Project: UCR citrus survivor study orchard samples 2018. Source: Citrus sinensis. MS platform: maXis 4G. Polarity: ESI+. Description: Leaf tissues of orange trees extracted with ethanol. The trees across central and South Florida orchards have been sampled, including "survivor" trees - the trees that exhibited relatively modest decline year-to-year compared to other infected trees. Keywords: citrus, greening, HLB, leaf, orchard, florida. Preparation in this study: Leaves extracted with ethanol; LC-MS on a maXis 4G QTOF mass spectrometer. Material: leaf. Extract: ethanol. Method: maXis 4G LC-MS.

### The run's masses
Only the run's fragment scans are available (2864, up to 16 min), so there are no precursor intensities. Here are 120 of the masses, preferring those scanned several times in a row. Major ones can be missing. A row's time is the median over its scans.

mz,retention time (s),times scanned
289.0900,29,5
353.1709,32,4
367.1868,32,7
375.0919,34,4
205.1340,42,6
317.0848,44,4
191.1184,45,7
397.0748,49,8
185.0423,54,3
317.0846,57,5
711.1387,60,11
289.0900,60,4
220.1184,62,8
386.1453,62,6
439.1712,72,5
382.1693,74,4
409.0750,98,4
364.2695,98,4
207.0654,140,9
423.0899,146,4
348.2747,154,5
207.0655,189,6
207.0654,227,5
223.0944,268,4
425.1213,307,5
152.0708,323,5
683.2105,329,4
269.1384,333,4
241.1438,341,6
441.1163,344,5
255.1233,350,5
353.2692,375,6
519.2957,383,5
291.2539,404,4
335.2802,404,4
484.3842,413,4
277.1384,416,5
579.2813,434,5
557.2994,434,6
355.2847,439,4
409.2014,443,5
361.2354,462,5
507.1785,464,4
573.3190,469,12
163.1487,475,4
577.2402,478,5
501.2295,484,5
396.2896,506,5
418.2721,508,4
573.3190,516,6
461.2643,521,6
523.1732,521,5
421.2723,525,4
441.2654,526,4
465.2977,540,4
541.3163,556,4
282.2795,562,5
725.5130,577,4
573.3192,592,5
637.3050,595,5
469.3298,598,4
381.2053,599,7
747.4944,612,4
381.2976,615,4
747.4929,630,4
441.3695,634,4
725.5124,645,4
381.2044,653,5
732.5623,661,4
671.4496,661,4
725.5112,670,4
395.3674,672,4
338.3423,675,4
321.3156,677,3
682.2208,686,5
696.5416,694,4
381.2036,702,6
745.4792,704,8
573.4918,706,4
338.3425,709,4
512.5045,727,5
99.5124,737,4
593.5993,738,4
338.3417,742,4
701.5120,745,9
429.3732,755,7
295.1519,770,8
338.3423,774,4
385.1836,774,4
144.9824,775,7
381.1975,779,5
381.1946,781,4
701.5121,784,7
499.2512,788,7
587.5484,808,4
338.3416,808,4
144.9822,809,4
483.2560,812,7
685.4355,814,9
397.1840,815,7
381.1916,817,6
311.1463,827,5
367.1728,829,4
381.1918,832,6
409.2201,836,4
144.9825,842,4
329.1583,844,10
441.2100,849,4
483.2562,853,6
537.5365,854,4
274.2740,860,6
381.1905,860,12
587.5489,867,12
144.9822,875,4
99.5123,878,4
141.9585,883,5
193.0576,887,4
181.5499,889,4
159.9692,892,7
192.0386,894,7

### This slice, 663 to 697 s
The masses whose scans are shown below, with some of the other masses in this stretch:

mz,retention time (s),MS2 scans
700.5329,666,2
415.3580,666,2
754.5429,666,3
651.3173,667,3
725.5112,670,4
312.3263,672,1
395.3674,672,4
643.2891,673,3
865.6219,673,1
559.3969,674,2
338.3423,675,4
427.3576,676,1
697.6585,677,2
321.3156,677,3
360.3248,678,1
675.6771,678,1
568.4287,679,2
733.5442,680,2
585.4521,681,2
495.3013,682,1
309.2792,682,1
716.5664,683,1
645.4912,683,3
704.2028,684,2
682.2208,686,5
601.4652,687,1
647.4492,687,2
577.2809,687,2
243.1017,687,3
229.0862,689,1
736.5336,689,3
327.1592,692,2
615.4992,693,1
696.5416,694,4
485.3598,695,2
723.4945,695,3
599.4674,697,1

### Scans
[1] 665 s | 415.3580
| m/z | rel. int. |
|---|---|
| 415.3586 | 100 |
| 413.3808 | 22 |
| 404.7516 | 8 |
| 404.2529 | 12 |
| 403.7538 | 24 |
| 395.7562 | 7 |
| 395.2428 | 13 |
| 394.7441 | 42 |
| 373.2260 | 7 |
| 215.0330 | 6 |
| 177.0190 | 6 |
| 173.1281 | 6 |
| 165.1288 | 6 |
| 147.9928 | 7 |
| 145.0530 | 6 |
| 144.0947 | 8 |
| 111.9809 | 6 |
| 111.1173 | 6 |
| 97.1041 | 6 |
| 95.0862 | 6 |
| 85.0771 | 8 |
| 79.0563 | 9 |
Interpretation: Ion formula probably C28H47O2+. A better scan would help confirm this. Some main peaks are unassigned, so the spectrum may be mixed.

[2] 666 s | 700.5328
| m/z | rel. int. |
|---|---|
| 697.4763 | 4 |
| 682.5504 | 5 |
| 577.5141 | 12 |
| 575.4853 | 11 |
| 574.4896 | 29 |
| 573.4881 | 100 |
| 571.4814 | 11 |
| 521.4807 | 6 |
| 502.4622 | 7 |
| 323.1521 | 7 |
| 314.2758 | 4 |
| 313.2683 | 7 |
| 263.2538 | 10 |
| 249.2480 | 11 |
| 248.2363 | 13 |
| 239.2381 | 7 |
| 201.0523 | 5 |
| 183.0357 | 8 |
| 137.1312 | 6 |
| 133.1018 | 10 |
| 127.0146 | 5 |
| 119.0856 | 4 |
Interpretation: Ion C39H74NO9+, likely [M+H]+ of C39H73NO9; structure open. A better scan would help confirm this. Estimated probability 0.71.

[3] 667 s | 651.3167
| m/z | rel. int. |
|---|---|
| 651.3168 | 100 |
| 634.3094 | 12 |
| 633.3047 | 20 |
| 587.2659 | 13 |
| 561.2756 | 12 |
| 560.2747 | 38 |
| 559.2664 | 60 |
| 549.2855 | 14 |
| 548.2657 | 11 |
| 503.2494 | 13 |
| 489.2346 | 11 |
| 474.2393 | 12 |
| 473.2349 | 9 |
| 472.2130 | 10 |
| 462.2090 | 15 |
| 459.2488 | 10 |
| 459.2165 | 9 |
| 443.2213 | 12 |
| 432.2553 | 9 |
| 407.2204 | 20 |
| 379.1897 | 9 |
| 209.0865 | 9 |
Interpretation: Mass differences fit H2O to 633.3047. Ion formula probably C38H43N4O6+. A better scan would help confirm this. Estimated probability 0.79.

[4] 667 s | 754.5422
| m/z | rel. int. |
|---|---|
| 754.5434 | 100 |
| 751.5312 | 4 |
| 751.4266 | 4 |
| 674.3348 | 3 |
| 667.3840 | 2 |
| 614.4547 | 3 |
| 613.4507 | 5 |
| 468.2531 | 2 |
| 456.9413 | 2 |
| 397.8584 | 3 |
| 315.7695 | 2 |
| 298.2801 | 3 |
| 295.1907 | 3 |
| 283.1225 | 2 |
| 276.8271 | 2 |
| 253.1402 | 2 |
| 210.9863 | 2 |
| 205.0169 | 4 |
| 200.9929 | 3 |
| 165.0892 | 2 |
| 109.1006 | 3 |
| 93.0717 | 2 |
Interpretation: Ion formula probably C40H77NNaO10+. A better scan would help confirm this.

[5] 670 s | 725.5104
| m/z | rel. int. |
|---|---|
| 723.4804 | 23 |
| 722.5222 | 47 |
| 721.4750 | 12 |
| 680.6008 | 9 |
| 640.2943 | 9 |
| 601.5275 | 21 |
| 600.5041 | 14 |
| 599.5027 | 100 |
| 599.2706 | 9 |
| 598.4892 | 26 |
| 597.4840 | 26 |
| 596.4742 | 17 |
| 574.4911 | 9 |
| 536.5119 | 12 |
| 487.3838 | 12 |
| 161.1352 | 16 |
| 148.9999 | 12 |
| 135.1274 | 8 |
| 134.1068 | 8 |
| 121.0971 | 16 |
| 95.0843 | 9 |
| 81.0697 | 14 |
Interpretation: Ion C41H74O8P+, likely [M+H]+ of C41H73O8P; structure open.

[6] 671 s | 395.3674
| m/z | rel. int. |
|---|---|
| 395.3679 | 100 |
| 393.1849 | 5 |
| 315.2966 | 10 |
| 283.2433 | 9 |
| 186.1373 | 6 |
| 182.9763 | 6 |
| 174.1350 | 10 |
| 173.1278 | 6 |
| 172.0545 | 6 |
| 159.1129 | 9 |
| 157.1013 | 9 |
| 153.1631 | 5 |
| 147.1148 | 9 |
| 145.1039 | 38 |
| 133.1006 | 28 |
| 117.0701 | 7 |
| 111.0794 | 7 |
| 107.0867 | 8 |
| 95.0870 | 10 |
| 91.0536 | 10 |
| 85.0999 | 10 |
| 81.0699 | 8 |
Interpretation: Ion formula probably C29H47+.

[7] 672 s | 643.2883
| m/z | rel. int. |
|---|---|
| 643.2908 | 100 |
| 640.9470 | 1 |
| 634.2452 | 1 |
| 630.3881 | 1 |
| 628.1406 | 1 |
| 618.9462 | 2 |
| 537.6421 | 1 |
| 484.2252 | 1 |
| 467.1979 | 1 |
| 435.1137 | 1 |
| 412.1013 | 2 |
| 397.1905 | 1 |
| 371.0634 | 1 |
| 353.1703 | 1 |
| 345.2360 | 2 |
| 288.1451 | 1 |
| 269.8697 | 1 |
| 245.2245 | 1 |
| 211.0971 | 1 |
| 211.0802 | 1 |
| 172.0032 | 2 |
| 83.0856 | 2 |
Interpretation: Ion formula probably C37H40N4NaO5+. This ion alone may not settle the call.

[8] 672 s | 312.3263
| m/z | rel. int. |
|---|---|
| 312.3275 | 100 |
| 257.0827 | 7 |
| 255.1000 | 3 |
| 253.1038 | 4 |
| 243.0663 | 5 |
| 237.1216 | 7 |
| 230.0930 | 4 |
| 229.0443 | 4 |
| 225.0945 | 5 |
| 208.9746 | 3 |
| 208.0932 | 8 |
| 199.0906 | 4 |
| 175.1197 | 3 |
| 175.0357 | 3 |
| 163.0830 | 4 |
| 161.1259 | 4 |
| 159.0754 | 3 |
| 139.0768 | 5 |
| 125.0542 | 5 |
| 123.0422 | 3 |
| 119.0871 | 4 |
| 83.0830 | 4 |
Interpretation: Ion formula probably C20H42NO+. A better scan would help confirm this.

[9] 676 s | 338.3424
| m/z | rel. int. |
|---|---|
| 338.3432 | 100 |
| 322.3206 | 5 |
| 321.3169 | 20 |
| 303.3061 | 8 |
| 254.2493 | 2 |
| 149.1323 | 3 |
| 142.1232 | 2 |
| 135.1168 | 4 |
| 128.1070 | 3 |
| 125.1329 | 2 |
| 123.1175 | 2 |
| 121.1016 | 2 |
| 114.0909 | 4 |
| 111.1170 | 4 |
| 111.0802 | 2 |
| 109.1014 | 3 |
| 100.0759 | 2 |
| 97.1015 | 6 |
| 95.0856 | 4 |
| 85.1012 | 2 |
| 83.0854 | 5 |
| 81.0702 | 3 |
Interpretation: Lipid FA 22:1 amide (C22H43NO, [M+H]+), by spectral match. Belongs to fatty acid amide.

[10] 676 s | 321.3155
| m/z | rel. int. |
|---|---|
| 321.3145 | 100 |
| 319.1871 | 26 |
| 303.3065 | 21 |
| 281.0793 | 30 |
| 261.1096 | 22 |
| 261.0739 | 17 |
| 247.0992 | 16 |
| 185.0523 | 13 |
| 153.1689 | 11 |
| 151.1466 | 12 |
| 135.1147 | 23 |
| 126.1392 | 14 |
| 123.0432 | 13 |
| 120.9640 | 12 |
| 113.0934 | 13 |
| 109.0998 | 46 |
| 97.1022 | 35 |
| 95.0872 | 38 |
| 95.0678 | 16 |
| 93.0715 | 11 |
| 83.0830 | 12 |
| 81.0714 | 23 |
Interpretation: Appears at about the same time as scan 9, and together they fit one molecule, C22H43NO, as [M+H]+ there and [M+H-NH3]+ here. The ion is then C22H41O+.

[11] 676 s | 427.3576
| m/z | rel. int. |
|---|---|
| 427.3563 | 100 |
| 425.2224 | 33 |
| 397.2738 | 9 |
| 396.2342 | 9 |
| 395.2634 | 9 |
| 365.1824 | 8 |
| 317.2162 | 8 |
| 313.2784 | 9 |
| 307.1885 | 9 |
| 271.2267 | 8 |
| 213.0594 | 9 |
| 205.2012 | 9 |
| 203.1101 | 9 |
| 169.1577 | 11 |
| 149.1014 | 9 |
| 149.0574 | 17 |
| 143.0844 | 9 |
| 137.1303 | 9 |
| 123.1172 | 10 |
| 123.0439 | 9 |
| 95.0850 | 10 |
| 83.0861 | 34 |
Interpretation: Ion formula probably C29H47O2+.

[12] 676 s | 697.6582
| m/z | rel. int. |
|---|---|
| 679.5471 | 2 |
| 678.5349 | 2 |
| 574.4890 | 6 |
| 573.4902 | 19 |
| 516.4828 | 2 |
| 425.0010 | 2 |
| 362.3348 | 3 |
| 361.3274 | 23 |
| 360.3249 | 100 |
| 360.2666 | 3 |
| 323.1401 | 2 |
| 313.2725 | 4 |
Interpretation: Appears at about the same time as scan 9, and the two masses fit one molecule, C22H43NO, as [M+H]+ there and [2M+Na]+ here. That would make the ion C44H86N2NaO2+.

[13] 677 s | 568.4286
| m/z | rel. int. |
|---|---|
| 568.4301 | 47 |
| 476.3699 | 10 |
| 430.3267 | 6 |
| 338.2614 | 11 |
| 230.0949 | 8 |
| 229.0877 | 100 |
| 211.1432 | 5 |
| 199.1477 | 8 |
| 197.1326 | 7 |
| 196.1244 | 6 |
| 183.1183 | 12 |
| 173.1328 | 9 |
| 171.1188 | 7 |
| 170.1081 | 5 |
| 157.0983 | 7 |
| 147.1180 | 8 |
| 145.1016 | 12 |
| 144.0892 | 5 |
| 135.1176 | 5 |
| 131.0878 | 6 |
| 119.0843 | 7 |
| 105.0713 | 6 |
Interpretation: Small ions: 173.1328 C13H17+, 145.1016 C11H13+, 135.1176 C10H15+. No formula scored well. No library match.

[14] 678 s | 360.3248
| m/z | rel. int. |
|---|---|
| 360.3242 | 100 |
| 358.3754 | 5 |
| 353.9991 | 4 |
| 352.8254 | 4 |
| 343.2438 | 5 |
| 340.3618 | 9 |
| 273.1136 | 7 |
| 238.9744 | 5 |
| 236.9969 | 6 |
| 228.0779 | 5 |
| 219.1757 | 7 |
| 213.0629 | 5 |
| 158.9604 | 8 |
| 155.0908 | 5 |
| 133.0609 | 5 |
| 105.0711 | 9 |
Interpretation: Appears at about the same time as scan 9, and the two masses fit one molecule, C22H43NO, as [M+H]+ there and [M+Na]+ here. So this ion is probably C22H43NNaO+.

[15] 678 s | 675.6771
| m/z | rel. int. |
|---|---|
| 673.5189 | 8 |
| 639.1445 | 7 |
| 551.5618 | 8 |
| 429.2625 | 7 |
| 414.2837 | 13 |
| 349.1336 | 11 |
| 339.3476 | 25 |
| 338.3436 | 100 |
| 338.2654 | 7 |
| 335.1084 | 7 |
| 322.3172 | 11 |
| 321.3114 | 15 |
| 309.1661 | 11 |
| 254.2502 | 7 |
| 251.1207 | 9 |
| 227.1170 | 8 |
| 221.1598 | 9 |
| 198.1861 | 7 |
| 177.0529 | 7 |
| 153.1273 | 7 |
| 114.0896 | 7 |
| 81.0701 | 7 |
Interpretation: Appears at about the same time as scan 9, and together they fit one molecule, C22H43NO, as [M+H]+ there and [2M+H]+ here. The ion is then C44H87N2O2+.

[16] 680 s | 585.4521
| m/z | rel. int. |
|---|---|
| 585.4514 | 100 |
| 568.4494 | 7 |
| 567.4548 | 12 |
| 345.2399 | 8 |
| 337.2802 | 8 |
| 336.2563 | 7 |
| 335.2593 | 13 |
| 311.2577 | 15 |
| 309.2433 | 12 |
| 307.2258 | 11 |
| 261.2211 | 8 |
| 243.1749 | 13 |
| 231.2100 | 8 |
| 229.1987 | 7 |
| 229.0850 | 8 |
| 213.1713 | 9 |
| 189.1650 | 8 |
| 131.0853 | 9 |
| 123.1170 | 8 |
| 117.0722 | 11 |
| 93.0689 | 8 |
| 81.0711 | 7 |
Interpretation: Ion formula probably C37H61O5+.

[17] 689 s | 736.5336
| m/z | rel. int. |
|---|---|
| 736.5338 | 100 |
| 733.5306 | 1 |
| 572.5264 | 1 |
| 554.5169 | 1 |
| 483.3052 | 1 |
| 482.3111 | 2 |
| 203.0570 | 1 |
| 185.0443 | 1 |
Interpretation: A weak lead: HexCer 34:2;O3, C40H75NO9, [M+Na]+. Estimated probability 0.63.

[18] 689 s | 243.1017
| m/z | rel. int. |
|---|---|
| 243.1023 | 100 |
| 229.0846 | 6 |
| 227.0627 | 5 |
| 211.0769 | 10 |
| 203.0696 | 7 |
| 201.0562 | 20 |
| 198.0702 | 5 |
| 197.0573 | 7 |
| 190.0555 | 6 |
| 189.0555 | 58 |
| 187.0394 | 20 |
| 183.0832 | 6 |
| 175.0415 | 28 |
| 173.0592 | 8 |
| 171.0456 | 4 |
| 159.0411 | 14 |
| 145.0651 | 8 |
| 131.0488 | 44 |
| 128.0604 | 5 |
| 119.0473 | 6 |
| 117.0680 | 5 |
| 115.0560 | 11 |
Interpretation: Mass differences fit C4H8 to 187.0394. Composition C15H15O3+; not identified further. A better scan would help confirm this. Estimated probability 0.98.
Structure candidates for C15H16O4 [M+H-H2O]+, most likely first:
Auraptenol, C=C(C)C(O)Cc1c(OC)ccc2ccc(=O)oc12, p=0.13
Micromarin F, COc1ccc2ccc(=O)oc2c1CC=C(C)CO, p=0.05
not listed, p=0.82

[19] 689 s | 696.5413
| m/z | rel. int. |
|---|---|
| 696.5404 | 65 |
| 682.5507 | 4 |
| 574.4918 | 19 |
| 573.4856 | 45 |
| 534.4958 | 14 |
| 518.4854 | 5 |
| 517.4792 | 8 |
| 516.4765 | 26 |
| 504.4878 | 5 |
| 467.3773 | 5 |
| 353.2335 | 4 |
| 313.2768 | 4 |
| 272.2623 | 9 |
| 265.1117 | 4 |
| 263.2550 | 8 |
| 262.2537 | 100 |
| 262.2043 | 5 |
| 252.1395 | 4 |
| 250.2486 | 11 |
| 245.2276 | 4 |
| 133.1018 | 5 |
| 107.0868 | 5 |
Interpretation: Mass differences fit C6H12O6 to 516.4765. Probably HexCer 34:3;O2, C40H73NO8, as [M+H]+. Estimated probability 0.75.

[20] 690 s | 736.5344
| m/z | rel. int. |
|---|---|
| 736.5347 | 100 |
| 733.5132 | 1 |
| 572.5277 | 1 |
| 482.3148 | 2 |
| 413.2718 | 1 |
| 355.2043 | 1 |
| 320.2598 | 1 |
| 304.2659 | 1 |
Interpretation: Ion formula probably C40H75NNaO9+. A better scan would help confirm this.

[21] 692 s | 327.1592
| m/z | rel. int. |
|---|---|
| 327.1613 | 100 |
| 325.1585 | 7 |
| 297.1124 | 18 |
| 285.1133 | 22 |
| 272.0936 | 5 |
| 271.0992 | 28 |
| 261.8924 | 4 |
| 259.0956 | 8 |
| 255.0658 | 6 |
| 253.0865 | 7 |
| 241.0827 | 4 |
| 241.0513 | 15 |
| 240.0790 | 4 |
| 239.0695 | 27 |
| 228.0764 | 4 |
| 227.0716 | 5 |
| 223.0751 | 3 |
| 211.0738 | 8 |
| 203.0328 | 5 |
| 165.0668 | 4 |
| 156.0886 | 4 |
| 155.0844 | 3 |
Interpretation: Mass differences fit C3H6 to 285.1133, C5H8 to 259.0956. No formula scored well. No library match.

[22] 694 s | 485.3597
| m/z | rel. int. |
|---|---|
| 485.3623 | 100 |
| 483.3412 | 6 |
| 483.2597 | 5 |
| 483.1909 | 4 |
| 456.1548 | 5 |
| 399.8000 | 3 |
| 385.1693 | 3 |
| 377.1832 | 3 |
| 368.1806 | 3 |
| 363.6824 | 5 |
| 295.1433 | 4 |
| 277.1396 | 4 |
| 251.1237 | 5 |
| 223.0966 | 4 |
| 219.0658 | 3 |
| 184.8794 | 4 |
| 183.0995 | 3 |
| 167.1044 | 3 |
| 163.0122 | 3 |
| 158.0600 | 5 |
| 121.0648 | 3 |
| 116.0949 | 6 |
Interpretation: Ion formula probably C29H50NaO4+. This ion alone may not settle the call.

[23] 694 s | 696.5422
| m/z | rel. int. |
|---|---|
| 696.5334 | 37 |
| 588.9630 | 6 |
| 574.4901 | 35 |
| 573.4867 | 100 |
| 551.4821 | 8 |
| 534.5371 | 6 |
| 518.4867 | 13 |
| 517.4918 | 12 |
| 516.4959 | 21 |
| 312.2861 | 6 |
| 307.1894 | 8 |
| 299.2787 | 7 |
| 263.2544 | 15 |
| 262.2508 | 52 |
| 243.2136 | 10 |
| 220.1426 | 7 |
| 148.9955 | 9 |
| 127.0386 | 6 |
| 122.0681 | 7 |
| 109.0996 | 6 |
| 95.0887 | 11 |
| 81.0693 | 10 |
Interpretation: Composition C40H74NO8+; not identified further. A better scan would help confirm this.

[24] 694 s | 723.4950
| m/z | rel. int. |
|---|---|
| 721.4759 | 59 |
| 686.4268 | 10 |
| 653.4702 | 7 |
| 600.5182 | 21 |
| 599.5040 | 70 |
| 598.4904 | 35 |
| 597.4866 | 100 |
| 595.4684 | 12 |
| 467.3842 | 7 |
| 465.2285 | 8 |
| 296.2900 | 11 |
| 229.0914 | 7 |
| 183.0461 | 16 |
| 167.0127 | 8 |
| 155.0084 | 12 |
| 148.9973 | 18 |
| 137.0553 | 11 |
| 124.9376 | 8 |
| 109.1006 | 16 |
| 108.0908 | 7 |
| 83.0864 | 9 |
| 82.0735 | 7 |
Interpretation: Ion formula probably C41H72O8P+.

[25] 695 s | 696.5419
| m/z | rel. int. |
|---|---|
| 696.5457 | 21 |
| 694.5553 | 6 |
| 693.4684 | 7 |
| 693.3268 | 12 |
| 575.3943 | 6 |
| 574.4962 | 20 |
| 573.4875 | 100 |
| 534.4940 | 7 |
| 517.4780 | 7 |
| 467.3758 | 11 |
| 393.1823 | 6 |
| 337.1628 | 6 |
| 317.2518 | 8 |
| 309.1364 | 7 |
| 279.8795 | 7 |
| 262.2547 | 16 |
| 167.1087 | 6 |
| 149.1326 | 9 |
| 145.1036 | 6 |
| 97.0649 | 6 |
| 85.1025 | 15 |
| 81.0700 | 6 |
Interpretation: Ion formula probably C40H74NO8+. Estimated probability 0.75.

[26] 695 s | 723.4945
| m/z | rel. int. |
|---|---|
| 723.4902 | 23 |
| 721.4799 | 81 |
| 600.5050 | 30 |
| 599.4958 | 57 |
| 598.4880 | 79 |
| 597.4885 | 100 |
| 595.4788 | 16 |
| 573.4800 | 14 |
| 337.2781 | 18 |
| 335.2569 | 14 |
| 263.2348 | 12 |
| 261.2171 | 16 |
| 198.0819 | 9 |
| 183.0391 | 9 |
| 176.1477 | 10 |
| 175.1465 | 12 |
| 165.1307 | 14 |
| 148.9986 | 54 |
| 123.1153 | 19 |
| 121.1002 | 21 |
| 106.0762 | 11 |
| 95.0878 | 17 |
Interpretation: Ion C41H72O8P+, likely [M+H]+ of C41H71O8P; structure open. Estimated probability 0.86. Likely class: Glycerophospholipids. A better scan would help confirm this.
Structure candidates for C41H71O8P [M+H]+, most likely first:
CCC=CCC=CCC=CCCCCCCCC(=O)OC(COC(=O)CCCCCCCC=CCC=CCCCCC)COP(=O)(O)OCC, p=0.12
CCC=CCC=CCC=CCC=CCCCCCCC(=O)OC(COC(=O)CCCCCCCC=CCCCCCC)COP(=O)(O)OCC, p=0.11
CCC=CCC=CCC=CCC=CCCCCCCCCC(=O)OC(COC(=O)CCCCCCCC=CCCCC)COP(=O)(O)OCC, p=0.05
CCC=CCC=CCC=CCCCCCCCCCC(=O)OC(COC(=O)CCCCCCCC=CCC=CCCC)COP(=O)(O)OCC, p=0.04
CCC=CCC=CCC=CCCCCCC(=O)OC(COC(=O)CCCCCCCCCC=CCC=CCCCCC)COP(=O)(O)OCC, p=0.04
not listed, p=0.64

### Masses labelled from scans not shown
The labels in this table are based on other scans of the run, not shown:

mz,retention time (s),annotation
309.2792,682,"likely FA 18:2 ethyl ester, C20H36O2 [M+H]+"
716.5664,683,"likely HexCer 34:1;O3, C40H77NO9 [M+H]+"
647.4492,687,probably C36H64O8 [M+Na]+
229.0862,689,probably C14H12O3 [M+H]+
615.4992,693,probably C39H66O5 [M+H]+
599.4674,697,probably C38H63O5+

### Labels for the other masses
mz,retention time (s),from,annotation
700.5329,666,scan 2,probably C39H73NO9 [M+H]+
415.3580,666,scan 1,tentatively C28H47O2+ (the spectrum may be mixed)
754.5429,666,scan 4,tentatively C40H77NNaO10+
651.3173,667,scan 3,tentatively C38H43N4O6+
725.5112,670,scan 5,probably C41H73O8P [M+H]+
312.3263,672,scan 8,tentatively C20H42NO+
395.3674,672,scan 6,tentatively C29H47+
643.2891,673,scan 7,tentatively C37H40N4NaO5+
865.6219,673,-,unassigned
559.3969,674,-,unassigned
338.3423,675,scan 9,"putatively FA 22:1 amide, C22H43NO [M+H]+, usually a lab contaminant"
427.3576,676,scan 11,tentatively C29H47O2+
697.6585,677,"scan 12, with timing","probably [2M+Na]+ of the molecule that gives 338.3423 (putatively FA 22:1 amide), usually a lab contaminant"
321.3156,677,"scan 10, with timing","probably [M+H-NH3]+ of the molecule that gives 338.3423 (putatively FA 22:1 amide), usually a lab contaminant"
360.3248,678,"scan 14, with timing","probably [M+Na]+ of the molecule that gives 338.3423 (putatively FA 22:1 amide), usually a lab contaminant"
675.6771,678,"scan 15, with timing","probably [2M+H]+ of the molecule that gives 338.3423 (putatively FA 22:1 amide), usually a lab contaminant"
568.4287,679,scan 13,unassigned
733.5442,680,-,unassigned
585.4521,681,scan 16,tentatively C37H61O5+
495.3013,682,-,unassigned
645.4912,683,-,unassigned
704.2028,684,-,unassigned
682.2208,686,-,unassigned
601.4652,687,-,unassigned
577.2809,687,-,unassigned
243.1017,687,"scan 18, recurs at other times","probably C15H15O3+ (perhaps background, or a peak's tail)"
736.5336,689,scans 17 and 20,"tentatively HexCer 34:2;O3, C40H75NO9 [M+Na]+"
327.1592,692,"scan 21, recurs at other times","unassigned (perhaps background, or a peak's tail)"
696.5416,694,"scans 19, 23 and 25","likely HexCer 34:3;O2, C40H73NO8 [M+H]+"
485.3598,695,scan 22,tentatively C29H50NaO4+
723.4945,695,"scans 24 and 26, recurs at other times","probably C41H71O8P [M+H]+ (perhaps background, or a peak's tail)"

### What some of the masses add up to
- At 675 s, 5 masses probably come from one molecule, putatively FA 22:1 amide (C22H43NO), usually a lab contaminant: 338.3423 [M+H]+, 360.3248 [M+Na]+, 675.6771 [2M+H]+, 697.6585 [2M+Na]+ and 321.3156 [M+H-NH3]+.